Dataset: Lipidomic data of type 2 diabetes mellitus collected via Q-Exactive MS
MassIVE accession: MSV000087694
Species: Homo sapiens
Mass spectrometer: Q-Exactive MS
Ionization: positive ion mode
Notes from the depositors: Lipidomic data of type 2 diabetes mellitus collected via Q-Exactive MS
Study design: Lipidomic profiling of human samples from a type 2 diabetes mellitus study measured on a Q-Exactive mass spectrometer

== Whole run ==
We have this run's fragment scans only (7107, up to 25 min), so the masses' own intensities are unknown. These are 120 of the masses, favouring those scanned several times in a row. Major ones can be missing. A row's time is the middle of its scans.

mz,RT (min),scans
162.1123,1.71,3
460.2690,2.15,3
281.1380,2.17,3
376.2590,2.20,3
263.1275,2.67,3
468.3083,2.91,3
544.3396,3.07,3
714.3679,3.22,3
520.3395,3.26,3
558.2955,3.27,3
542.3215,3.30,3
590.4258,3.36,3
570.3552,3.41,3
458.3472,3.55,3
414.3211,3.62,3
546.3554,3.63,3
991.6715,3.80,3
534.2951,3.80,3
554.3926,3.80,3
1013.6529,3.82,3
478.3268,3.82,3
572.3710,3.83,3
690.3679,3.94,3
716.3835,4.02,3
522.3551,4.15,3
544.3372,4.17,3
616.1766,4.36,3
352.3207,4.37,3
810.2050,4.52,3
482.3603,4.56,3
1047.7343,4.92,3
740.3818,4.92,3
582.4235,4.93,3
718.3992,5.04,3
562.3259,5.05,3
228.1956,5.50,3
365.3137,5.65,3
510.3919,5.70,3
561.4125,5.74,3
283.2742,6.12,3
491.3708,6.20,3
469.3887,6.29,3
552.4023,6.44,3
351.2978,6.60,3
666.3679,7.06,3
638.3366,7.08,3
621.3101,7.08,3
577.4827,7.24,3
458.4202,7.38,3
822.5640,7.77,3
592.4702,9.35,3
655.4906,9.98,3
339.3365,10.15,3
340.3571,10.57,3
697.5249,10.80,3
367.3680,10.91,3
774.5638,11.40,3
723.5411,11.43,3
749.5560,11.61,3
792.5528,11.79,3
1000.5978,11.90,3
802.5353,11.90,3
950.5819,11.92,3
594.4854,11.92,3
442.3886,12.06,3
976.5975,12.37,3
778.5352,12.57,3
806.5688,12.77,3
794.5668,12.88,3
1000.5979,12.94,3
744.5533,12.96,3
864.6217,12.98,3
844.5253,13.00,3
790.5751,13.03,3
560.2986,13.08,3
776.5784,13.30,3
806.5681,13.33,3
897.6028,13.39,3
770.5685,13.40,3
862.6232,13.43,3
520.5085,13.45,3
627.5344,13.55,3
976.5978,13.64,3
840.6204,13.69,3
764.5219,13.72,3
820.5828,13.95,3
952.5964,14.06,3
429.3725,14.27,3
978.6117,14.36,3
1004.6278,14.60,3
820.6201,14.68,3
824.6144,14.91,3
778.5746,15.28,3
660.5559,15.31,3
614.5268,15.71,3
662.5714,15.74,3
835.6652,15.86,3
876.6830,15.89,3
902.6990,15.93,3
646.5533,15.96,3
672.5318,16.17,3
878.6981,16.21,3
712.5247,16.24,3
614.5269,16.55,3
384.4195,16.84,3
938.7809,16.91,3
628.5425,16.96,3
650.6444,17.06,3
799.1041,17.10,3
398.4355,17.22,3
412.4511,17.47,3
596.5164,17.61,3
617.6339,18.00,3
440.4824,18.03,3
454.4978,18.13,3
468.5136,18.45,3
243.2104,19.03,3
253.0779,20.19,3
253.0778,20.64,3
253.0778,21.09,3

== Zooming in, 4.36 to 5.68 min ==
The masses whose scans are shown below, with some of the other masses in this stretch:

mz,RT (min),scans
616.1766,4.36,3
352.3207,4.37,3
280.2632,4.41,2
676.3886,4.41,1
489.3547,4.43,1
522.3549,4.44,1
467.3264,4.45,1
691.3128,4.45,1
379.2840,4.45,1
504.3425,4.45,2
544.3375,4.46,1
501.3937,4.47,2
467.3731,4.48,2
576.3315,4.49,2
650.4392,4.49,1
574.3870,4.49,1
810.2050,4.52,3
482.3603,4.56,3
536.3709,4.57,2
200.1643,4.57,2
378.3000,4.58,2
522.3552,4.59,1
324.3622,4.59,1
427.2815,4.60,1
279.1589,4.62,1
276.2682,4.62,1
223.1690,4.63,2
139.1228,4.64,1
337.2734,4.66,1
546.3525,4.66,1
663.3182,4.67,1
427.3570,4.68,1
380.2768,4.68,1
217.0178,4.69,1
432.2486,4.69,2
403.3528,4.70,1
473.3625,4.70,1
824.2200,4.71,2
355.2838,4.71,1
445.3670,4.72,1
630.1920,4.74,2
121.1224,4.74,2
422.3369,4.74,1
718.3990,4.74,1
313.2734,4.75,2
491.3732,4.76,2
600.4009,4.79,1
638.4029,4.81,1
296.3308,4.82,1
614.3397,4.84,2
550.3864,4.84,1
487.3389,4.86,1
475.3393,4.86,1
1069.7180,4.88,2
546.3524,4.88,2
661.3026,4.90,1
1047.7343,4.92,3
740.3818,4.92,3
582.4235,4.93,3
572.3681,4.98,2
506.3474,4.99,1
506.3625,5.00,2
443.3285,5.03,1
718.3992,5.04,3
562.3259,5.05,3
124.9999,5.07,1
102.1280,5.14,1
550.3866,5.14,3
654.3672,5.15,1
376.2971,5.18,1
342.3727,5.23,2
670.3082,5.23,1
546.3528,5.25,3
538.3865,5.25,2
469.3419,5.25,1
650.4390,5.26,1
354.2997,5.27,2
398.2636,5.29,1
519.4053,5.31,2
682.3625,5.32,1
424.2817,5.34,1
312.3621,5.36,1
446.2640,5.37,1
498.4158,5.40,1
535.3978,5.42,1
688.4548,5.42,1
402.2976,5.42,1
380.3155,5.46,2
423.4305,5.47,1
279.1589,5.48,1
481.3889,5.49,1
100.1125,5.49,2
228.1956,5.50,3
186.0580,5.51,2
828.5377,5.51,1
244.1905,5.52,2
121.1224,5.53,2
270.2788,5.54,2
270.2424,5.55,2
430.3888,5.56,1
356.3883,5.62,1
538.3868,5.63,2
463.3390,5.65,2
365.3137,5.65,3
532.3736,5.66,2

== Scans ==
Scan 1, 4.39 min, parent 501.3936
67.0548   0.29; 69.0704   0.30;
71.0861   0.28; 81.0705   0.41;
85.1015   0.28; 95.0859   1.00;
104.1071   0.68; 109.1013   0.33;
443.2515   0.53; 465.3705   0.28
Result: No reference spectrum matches. No confident formula. Low-mass fragments fit 109.1013 C8H13+, 104.1071 C5H14NO+, 95.0859 C7H11+, 85.1015 C6H13+, 81.0705 C6H9+, 71.0861 C5H11+, 69.0704 C5H9+, 67.0548 C5H7+.

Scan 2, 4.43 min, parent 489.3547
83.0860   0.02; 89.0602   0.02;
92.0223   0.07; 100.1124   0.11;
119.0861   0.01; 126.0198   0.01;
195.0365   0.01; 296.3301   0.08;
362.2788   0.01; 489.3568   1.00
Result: Best ion formula, uncertain: C28H50NaO5+. This ion alone may not settle the call.

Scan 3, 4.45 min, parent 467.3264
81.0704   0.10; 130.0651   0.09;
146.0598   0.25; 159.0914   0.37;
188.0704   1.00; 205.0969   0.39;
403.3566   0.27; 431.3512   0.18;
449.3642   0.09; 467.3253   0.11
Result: Tentatively the lipid FA 18:2 amide of tryptophan (C29H42N2O3, [M+H]+). Confidence 0.57.
Peaks:
467.3253 C29H43N2O3+ precursor
205.0969 C11H13N2O2+
188.0704 C11H10NO2+
159.0914 C10H11N2+
146.0598 C9H8NO+
130.0651 C9H8N+
81.0704 C6H9+

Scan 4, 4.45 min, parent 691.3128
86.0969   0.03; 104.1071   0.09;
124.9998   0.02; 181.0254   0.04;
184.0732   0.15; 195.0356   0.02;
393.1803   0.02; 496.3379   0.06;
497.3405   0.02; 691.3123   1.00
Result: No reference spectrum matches. No confident formula. Low-mass fragments fit 104.1071 C5H14NO+, 86.0969 C5H12N+.

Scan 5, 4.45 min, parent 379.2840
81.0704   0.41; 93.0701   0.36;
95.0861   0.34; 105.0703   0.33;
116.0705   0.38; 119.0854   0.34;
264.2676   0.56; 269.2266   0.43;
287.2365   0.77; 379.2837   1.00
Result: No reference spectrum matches. No confident formula. Low-mass fragments fit 119.0854 C9H11+, 116.0705 C5H10NO2+, 105.0703 C8H9+, 95.0861 C7H11+, 93.0701 C7H9+, 81.0704 C6H9+.

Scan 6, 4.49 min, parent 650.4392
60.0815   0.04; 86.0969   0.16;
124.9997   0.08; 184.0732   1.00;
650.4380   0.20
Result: Likely the lipid PC 25:1;O (C33H65NO9P, [M]+). Confidence 0.70.
Peaks:
650.4380 C33H65NO9P+ precursor
184.0732 C5H15NO4P+
124.9997 C2H6O4P+
86.0969 C5H12N+
60.0815 C3H10N+

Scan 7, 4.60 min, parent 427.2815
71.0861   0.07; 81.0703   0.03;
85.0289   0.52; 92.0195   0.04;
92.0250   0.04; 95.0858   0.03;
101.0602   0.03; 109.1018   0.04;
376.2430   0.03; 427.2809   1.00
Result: Ion C25H40NaO4+, likely [M+Na]+ of C25H40O4; structure open. This ion alone may not settle the call. Confidence 0.84.
Peaks:
427.2809 C25H40NaO4+ precursor
109.1018 C8H13+
101.0602 C5H9O2+
95.0858 C7H11+
85.0289 C4H5O2+
81.0703 C6H9+
71.0861 C5H11+

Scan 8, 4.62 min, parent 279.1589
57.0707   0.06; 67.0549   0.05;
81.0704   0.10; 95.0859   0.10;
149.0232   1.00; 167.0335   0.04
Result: Tentatively Dibutyl phthalate, CCCCOC(=O)c1ccccc1C(=O)OCCCC or a related isomer (C16H22O4, [M+H]+). Confidence 0.66. Class: Benzene and substituted derivatives.
Peaks:
167.0335 C8H7O4+ (C8H16 lost)
149.0232 C8H5O3+ (C8H18O lost)
95.0859 C7H11+ (C9H12O4 lost)
81.0704 C6H9+ (C10H14O4 lost)
67.0549 C5H7+
57.0707 C4H9+

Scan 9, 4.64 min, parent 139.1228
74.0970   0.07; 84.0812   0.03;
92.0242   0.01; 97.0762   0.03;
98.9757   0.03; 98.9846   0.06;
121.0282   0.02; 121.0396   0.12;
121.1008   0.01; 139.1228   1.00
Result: Best ion formula, uncertain: C8H15N2+. This spectrum alone may not be enough to confirm it.

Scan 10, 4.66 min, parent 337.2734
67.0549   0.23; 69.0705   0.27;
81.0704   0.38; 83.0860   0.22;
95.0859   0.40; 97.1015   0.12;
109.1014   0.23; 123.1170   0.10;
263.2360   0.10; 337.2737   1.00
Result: Likely the lipid MG 18:2 (C21H38O4, [M+H-H2O]+). Confidence 0.90.
Peaks:
337.2737 C21H37O3+ precursor
123.1170 C9H15+
109.1014 C8H13+
97.1015 C7H13+
95.0859 C7H11+
83.0860 C6H11+
81.0704 C6H9+
69.0705 C5H9+
67.0549 C5H7+

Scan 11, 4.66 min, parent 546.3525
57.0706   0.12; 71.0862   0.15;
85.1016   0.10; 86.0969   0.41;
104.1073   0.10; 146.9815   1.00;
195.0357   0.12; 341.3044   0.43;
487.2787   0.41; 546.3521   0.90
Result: Ion C26H54NNaO7P+, likely [M+Na]+ of C26H54NO7P; structure open. Confidence 1.00. Class: Glycerophospholipids.
Peaks:
546.3521 C26H54NNaO7P+ precursor
146.9815 C2H5NaO4P+
104.1073 C5H14NO+
86.0969 C5H12N+
85.1016 C6H13+
71.0862 C5H11+
57.0706 C4H9+

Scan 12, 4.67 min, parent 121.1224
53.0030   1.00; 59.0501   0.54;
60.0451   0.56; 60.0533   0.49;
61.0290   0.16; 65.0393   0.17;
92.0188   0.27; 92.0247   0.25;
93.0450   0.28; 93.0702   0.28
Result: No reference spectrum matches. No confident formula.

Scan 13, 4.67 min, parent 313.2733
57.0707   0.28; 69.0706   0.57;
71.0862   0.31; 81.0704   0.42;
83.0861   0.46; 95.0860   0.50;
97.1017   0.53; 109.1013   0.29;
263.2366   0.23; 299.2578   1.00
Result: Ion C19H37O3+, likely [M+H]+ of C19H36O3; structure open. Confidence 0.72. Class: Fatty Acyls.
Peaks:
109.1013 C8H13+
97.1017 C7H13+
95.0860 C7H11+
83.0861 C6H11+
81.0704 C6H9+
71.0862 C5H11+
69.0706 C5H9+
57.0707 C4H9+

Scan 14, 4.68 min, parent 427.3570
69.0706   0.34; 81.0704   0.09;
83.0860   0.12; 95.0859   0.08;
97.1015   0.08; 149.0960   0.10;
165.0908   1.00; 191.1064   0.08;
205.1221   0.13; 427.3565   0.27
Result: Tentatively CC(C)=CCCC(C)=CCCC(C)CCCC1(C)CCc2c(C)c(O)c(C)c(C)c2O1 or a related isomer (C29H46O2, [M+H]+). Confidence 0.51. Class: Prenol lipids.
Structure candidates for C29H46O2 [M+H]+, most likely first:
0.41 CC(C)=CCCC(C)=CCCC(C)CCCC1(C)CCc2c(C)c(O)c(C)c(C)c2O1
0.59 something else
Peaks:
427.3565 C29H47O2+ precursor
205.1221 C13H17O2+
191.1064 C12H15O2+
165.0908 C10H13O2+
149.0960 C10H13O+
97.1015 C7H13+
95.0859 C7H11+
83.0860 C6H11+
81.0704 C6H9+
69.0706 C5H9+

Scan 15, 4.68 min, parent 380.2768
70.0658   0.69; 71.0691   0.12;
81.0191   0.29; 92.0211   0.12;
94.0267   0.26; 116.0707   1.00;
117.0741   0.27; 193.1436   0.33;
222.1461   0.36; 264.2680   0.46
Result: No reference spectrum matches. No confident formula. Low-mass fragments fit 116.0707 C5H10NO2+, 70.0658 C4H8N+.

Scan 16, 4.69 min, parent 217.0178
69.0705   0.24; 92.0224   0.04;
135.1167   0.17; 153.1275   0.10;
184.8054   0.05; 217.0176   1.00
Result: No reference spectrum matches. No confident formula.

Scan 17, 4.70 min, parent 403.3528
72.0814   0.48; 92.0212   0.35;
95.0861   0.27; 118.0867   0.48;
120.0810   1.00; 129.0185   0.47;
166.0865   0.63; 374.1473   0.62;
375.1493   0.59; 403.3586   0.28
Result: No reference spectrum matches. No confident formula. Low-mass fragments fit 129.0185 C5H5O4+, 120.0810 C8H10N+, 118.0867 C5H12NO2+, 95.0861 C7H11+, 72.0814 C4H10N+.

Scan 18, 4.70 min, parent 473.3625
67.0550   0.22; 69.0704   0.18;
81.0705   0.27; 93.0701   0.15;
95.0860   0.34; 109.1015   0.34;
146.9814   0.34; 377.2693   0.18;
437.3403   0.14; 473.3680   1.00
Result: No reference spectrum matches. No confident formula. Low-mass fragments fit 109.1015 C8H13+, 95.0860 C7H11+, 93.0701 C7H9+, 81.0705 C6H9+, 69.0704 C5H9+.

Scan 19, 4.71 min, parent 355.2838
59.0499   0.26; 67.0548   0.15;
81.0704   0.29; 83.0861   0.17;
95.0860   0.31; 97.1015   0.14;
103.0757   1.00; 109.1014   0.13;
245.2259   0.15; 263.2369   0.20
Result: Comes out with scan 10, and together they fit one molecule, C21H38O4, as [M+H-H2O]+ there and [M+H]+ here. That would make the ion C21H39O4+.
Peaks:
263.2369 C18H31O+ (C3H8O3 lost)
109.1014 C8H13+
103.0757 C5H11O2+
97.1015 C7H13+
95.0860 C7H11+
83.0861 C6H11+
81.0704 C6H9+
67.0548 C5H7+
59.0499 C3H7O+

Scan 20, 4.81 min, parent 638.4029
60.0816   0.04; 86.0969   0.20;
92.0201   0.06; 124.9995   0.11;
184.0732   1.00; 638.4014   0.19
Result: Tentatively the lipid PC 23:1;O2 (C31H60NO10P, [M+H]+). Confidence 0.63.
Peaks:
638.4014 C31H61NO10P+ precursor
184.0732 C5H15NO4P+
124.9995 C2H6O4P+
86.0969 C5H12N+
60.0816 C3H10N+

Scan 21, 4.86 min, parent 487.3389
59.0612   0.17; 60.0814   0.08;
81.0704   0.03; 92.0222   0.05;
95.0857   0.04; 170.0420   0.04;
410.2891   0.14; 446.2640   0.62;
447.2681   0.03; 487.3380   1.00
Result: Best ion formula, uncertain: C28H48NaO5+. This ion alone may not settle the call.

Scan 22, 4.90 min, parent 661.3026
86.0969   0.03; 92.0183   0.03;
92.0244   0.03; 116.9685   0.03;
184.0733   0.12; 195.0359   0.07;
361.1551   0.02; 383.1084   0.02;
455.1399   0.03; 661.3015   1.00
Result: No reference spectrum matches. No confident formula. Low-mass fragments fit 92.0244 C4H2N3+, 86.0969 C5H12N+.

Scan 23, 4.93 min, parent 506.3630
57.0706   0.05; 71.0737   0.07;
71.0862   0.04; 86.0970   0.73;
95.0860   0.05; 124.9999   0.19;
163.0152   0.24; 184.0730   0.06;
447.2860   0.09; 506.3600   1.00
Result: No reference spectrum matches. No confident formula. Low-mass fragments fit 95.0860 C7H11+, 86.0970 C5H12N+, 71.0862 C5H11+.

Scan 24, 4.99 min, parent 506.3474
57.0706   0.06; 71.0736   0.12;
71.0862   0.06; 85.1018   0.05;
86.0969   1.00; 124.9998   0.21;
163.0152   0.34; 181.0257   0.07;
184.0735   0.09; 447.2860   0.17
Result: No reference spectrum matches. No confident formula. Low-mass fragments fit 86.0969 C5H12N+, 71.0862 C5H11+.

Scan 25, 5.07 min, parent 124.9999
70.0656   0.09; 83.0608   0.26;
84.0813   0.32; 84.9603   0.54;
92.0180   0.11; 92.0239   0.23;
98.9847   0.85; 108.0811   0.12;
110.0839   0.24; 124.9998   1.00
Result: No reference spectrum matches. No confident formula.

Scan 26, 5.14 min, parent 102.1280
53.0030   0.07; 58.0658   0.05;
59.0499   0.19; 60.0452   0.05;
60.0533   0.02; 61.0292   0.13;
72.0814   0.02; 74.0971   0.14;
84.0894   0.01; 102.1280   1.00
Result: Best ion formula, uncertain: C6H16N+.

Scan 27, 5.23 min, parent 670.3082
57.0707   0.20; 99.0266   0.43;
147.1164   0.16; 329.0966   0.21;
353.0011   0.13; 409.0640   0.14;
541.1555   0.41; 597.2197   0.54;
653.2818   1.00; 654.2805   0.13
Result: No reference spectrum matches. No confident formula.

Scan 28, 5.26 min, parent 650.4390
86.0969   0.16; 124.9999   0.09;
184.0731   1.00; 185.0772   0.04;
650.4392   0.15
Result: Tentatively the lipid PC 25:1;O (C33H65NO9P, [M]+). Confidence 0.70.
Peaks:
650.4392 C33H65NO9P+ precursor
184.0731 C5H15NO4P+
124.9999 C2H6O4P+
86.0969 C5H12N+

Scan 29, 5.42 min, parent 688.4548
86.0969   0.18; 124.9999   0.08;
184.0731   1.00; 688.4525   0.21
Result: Best ion formula, uncertain: C36H67NO9P+. Confidence 0.88. Class: Glycerophospholipids.
Peaks:
688.4525 C36H67NO9P+ precursor
184.0731 C5H15NO4P+
124.9999 C2H6O4P+
86.0969 C5H12N+

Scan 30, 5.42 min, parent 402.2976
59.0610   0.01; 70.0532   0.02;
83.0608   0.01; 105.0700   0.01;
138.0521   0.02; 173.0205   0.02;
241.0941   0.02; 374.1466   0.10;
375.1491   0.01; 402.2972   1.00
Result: Ion formula C23H41NNaO3+; adduct and structure open. This ion alone may not settle the call.

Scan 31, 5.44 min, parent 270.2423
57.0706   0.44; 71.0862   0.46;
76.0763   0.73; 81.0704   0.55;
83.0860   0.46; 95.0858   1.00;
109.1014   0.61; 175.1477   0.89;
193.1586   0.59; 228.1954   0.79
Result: Ion formula C16H32NO2+; adduct and structure open. Confidence 0.90.
Peaks:
228.1954 C13H26NO2+ (C3H6 lost)
193.1586 C13H21O+
175.1477 C13H19+
109.1014 C8H13+ (C8H19NO2 lost)
95.0858 C7H11+ (C9H21NO2 lost)
83.0860 C6H11+ (C10H21NO2 lost)
81.0704 C6H9+ (C10H23NO2 lost)
76.0763 C3H10NO+ (C13H22O lost)
71.0862 C5H11+ (C11H21NO2 lost)
57.0706 C4H9+

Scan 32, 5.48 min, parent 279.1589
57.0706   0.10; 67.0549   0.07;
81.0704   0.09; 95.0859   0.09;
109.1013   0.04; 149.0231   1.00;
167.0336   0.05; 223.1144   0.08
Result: Tentatively Dibutyl phthalate, CCCCOC(=O)c1ccccc1C(=O)OCCCC or a related isomer (C16H22O4, [M+H]+). Confidence 0.65. Class: Benzene and substituted derivatives.
Peaks:
167.0336 C8H7O4+ (C8H16 lost)
149.0231 C8H5O3+ (C8H18O lost)
109.1013 C8H13+ (C8H10O4 lost)
95.0859 C7H11+ (C9H12O4 lost)
81.0704 C6H9+ (C10H14O4 lost)
67.0549 C5H7+
57.0706 C4H9+

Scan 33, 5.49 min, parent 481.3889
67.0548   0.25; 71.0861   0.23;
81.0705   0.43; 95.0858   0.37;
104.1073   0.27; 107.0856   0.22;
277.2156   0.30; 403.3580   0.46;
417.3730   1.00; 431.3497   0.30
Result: Best formula C29H52O5 as [M+H]+; not identified further.
Peaks:
417.3730 C28H49O2+ (CH2O2 + H2O lost)
403.3580 C27H47O2+ (C2H6O3 lost)
107.0856 C8H11+
95.0858 C7H11+
81.0705 C6H9+
71.0861 C5H11+
67.0548 C5H7+

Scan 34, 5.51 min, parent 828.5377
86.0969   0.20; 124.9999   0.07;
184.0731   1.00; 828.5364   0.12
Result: Best ion formula, uncertain: C44H79NO11P+. Confidence 0.87. Class: Glycerophospholipids.
Peaks:
828.5364 C44H79NO11P+ precursor
184.0731 C5H15NO4P+
124.9999 C2H6O4P+
86.0969 C5H12N+

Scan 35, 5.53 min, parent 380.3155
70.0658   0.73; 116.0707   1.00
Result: Ion formula C23H42NO3+; adduct and structure open. Confidence 1.00.
Peaks:
116.0707 C5H10NO2+
70.0658 C4H8N+

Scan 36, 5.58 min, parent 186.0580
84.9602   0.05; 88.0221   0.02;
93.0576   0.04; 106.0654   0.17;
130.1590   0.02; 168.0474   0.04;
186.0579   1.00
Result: Best ion formula, uncertain: C8H12NO2S+. Confidence 0.62.
Peaks:
186.0579 C8H12NO2S+ precursor
168.0474 C8H10NOS+ (H2O lost)
106.0654 C7H8N+ (CH4O2S lost)
93.0576 C6H7N+•
88.0221 C3H6NS+ (C5H6O2 lost)

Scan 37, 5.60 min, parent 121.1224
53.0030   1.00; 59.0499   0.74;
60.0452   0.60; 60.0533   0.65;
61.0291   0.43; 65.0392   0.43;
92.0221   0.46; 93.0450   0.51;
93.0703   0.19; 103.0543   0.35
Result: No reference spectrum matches. No confident formula.

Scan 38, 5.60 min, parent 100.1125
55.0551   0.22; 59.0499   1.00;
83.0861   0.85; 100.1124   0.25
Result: Ion formula C6H14N+; adduct and structure open. Confidence 0.97.
Peaks:
100.1124 C6H14N+ precursor
83.0861 C6H11+ (NH3 lost)
55.0551 C4H7+ (C2H7N lost)

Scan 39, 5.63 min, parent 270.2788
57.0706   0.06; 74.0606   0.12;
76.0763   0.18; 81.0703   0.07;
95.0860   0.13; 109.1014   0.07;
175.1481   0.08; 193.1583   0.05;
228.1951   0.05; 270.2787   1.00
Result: Ion formula C17H36NO+; adduct and structure open. A better scan would help confirm this. Confidence 0.96.
Peaks:
270.2787 C17H36NO+ precursor
109.1014 C8H13+
95.0860 C7H11+
81.0703 C6H9+
76.0763 C3H10NO+ (C14H26 lost)
74.0606 C3H8NO+ (C14H28 lost)
57.0706 C4H9+

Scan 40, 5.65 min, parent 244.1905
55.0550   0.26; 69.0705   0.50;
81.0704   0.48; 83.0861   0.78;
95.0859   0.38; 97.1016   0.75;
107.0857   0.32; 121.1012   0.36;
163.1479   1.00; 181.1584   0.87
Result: Ion C13H26NO3+, likely [M+H]+ of C13H25NO3; structure open. Confidence 0.91. Class: Fatty Acyls.
Structure candidates for C13H25NO3 [M+H]+, most likely first:
0.13 13-amino-13-oxotridecanoic acid, NC(=O)CCCCCCCCCCCC(=O)O (in silico)
0.87 something else
Peaks:
181.1584 C12H21O+ (CH5NO2 lost)
163.1479 C12H19+
121.1012 C9H13+
107.0857 C8H11+
97.1016 C7H13+ (C6H13NO3 lost)
95.0859 C7H11+ (C6H15NO3 lost)
83.0861 C6H11+ (C7H15NO3 lost)
81.0704 C6H9+ (C7H17NO3 lost)
69.0705 C5H9+ (C8H17NO3 lost)
55.0550 C4H7+ (C9H19NO3 lost)

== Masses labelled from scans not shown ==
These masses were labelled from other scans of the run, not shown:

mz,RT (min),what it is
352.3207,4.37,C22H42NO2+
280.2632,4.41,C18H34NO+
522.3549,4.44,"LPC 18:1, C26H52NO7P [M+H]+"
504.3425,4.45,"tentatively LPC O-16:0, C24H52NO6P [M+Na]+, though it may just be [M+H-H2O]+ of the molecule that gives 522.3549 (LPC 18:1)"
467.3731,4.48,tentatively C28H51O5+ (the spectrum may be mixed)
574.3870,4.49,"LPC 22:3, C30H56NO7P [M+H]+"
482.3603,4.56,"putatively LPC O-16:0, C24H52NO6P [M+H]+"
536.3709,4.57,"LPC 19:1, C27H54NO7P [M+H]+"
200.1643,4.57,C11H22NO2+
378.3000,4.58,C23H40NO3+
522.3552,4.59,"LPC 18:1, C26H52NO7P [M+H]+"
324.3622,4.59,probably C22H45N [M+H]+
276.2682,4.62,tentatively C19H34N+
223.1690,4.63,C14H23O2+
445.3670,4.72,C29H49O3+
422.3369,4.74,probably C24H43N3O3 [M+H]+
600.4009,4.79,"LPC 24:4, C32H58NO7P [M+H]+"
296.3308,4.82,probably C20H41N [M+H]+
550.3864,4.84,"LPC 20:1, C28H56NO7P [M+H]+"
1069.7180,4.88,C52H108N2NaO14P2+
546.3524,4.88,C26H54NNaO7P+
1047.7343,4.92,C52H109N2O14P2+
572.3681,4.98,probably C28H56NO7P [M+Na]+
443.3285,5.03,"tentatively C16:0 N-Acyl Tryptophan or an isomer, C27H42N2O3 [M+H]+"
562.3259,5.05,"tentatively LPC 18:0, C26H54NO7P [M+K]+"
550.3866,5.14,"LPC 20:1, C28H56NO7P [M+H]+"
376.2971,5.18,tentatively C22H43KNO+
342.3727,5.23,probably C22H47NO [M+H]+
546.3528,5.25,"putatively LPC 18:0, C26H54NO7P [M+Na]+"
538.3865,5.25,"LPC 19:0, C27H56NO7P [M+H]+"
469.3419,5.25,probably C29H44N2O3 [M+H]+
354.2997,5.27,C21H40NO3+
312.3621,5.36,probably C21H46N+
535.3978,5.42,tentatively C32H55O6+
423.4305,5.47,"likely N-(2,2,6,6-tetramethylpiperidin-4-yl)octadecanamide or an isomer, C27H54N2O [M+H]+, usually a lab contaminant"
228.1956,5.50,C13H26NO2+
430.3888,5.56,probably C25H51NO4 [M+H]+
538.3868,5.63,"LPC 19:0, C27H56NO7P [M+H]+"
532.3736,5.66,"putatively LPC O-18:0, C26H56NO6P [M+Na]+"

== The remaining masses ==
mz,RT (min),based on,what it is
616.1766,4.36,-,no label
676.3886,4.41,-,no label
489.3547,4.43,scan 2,tentatively C28H50NaO5+
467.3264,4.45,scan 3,"tentatively FA 18:2 amide of tryptophan, C29H42N2O3 [M+H]+"
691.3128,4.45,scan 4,no label
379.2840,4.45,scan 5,no label
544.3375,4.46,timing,probably [M+Na]+ of the molecule that gives 522.3549 (LPC 18:1)
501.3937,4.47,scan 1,no label
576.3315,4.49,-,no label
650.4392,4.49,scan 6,"likely PC 25:1;O, C33H65NO9P [M]+"
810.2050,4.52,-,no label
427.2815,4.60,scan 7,probably C25H40O4 [M+Na]+
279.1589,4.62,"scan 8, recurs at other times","tentatively Dibutyl phthalate or an isomer, C16H22O4 [M+H]+, usually a lab contaminant (perhaps background, or a peak's tail)"
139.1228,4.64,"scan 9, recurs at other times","tentatively C8H15N2+ (perhaps background, or a peak's tail)"
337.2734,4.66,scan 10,"likely MG 18:2, C21H38O4 [M+H-H2O]+"
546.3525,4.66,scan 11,probably C26H54NO7P [M+Na]+
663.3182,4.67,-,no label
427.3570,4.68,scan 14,"tentatively CC(C)=CCCC(C)=CCCC(C)CCCC1(C)CCc2c(C)c(O)c(C)c(C)c2O1 or an isomer, C29H46O2 [M+H]+"
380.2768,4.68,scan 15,no label
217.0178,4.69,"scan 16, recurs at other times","no label (perhaps background, or a peak's tail)"
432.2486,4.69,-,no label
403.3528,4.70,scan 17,no label
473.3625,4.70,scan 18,no label
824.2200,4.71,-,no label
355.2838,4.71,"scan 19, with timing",probably [M+H]+ of the molecule that gives 337.2734 (likely MG 18:2)
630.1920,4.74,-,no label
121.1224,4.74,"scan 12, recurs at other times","no label (perhaps background, or a peak's tail)"
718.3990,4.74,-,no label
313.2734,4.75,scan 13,probably C19H36O3 [M+H]+
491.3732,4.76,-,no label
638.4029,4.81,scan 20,"tentatively PC 23:1;O2, C31H60NO10P [M+H]+"
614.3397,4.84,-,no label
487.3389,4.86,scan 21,tentatively C28H48NaO5+
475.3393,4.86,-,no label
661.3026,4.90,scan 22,no label
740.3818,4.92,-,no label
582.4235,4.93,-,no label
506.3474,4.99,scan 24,no label
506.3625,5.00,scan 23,no label
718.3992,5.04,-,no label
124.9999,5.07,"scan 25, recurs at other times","no label (perhaps background, or a peak's tail)"
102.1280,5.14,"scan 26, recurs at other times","tentatively C6H16N+ (perhaps background, or a peak's tail)"
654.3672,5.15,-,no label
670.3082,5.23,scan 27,no label
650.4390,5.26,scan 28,"tentatively PC 25:1;O, C33H65NO9P [M]+"
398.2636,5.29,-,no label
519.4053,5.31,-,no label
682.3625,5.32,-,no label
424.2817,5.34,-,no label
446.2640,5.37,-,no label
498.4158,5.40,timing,probably [M+NH4]+ of the molecule that gives 481.3889 (C29H52O5)
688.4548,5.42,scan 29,tentatively C36H67NO9P+
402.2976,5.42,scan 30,probably C23H41NNaO3+
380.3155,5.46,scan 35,C23H42NO3+
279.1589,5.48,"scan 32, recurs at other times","tentatively Dibutyl phthalate or an isomer, C16H22O4 [M+H]+, usually a lab contaminant (perhaps background, or a peak's tail)"
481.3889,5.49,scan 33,probably C29H52O5 [M+H]+
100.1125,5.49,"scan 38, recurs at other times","C6H14N+ (perhaps background, or a peak's tail)"
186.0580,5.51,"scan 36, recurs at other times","tentatively C8H12NO2S+ (perhaps background, or a peak's tail)"
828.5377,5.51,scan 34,tentatively C44H79NO11P+
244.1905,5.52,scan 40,probably C13H25NO3 [M+H]+
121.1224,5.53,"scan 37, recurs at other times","no label (perhaps background, or a peak's tail)"
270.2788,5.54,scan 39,probably C17H36NO+
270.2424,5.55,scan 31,C16H32NO2+
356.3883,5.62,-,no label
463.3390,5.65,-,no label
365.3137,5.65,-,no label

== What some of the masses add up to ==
- At 4.44 min, 2 masses probably come from one molecule, LPC 18:1 (C26H52NO7P): 522.3549 [M+H]+ and 544.3375 [M+Na]+.
- At 4.66 min, 2 masses probably come from one molecule, likely MG 18:2 (C21H38O4): 337.2734 [M+H-H2O]+ and 355.2838 [M+H]+.
- At 5.49 min, 2 masses probably come from one molecule, C29H52O5: 481.3889 [M+H]+ and 498.4158 [M+NH4]+.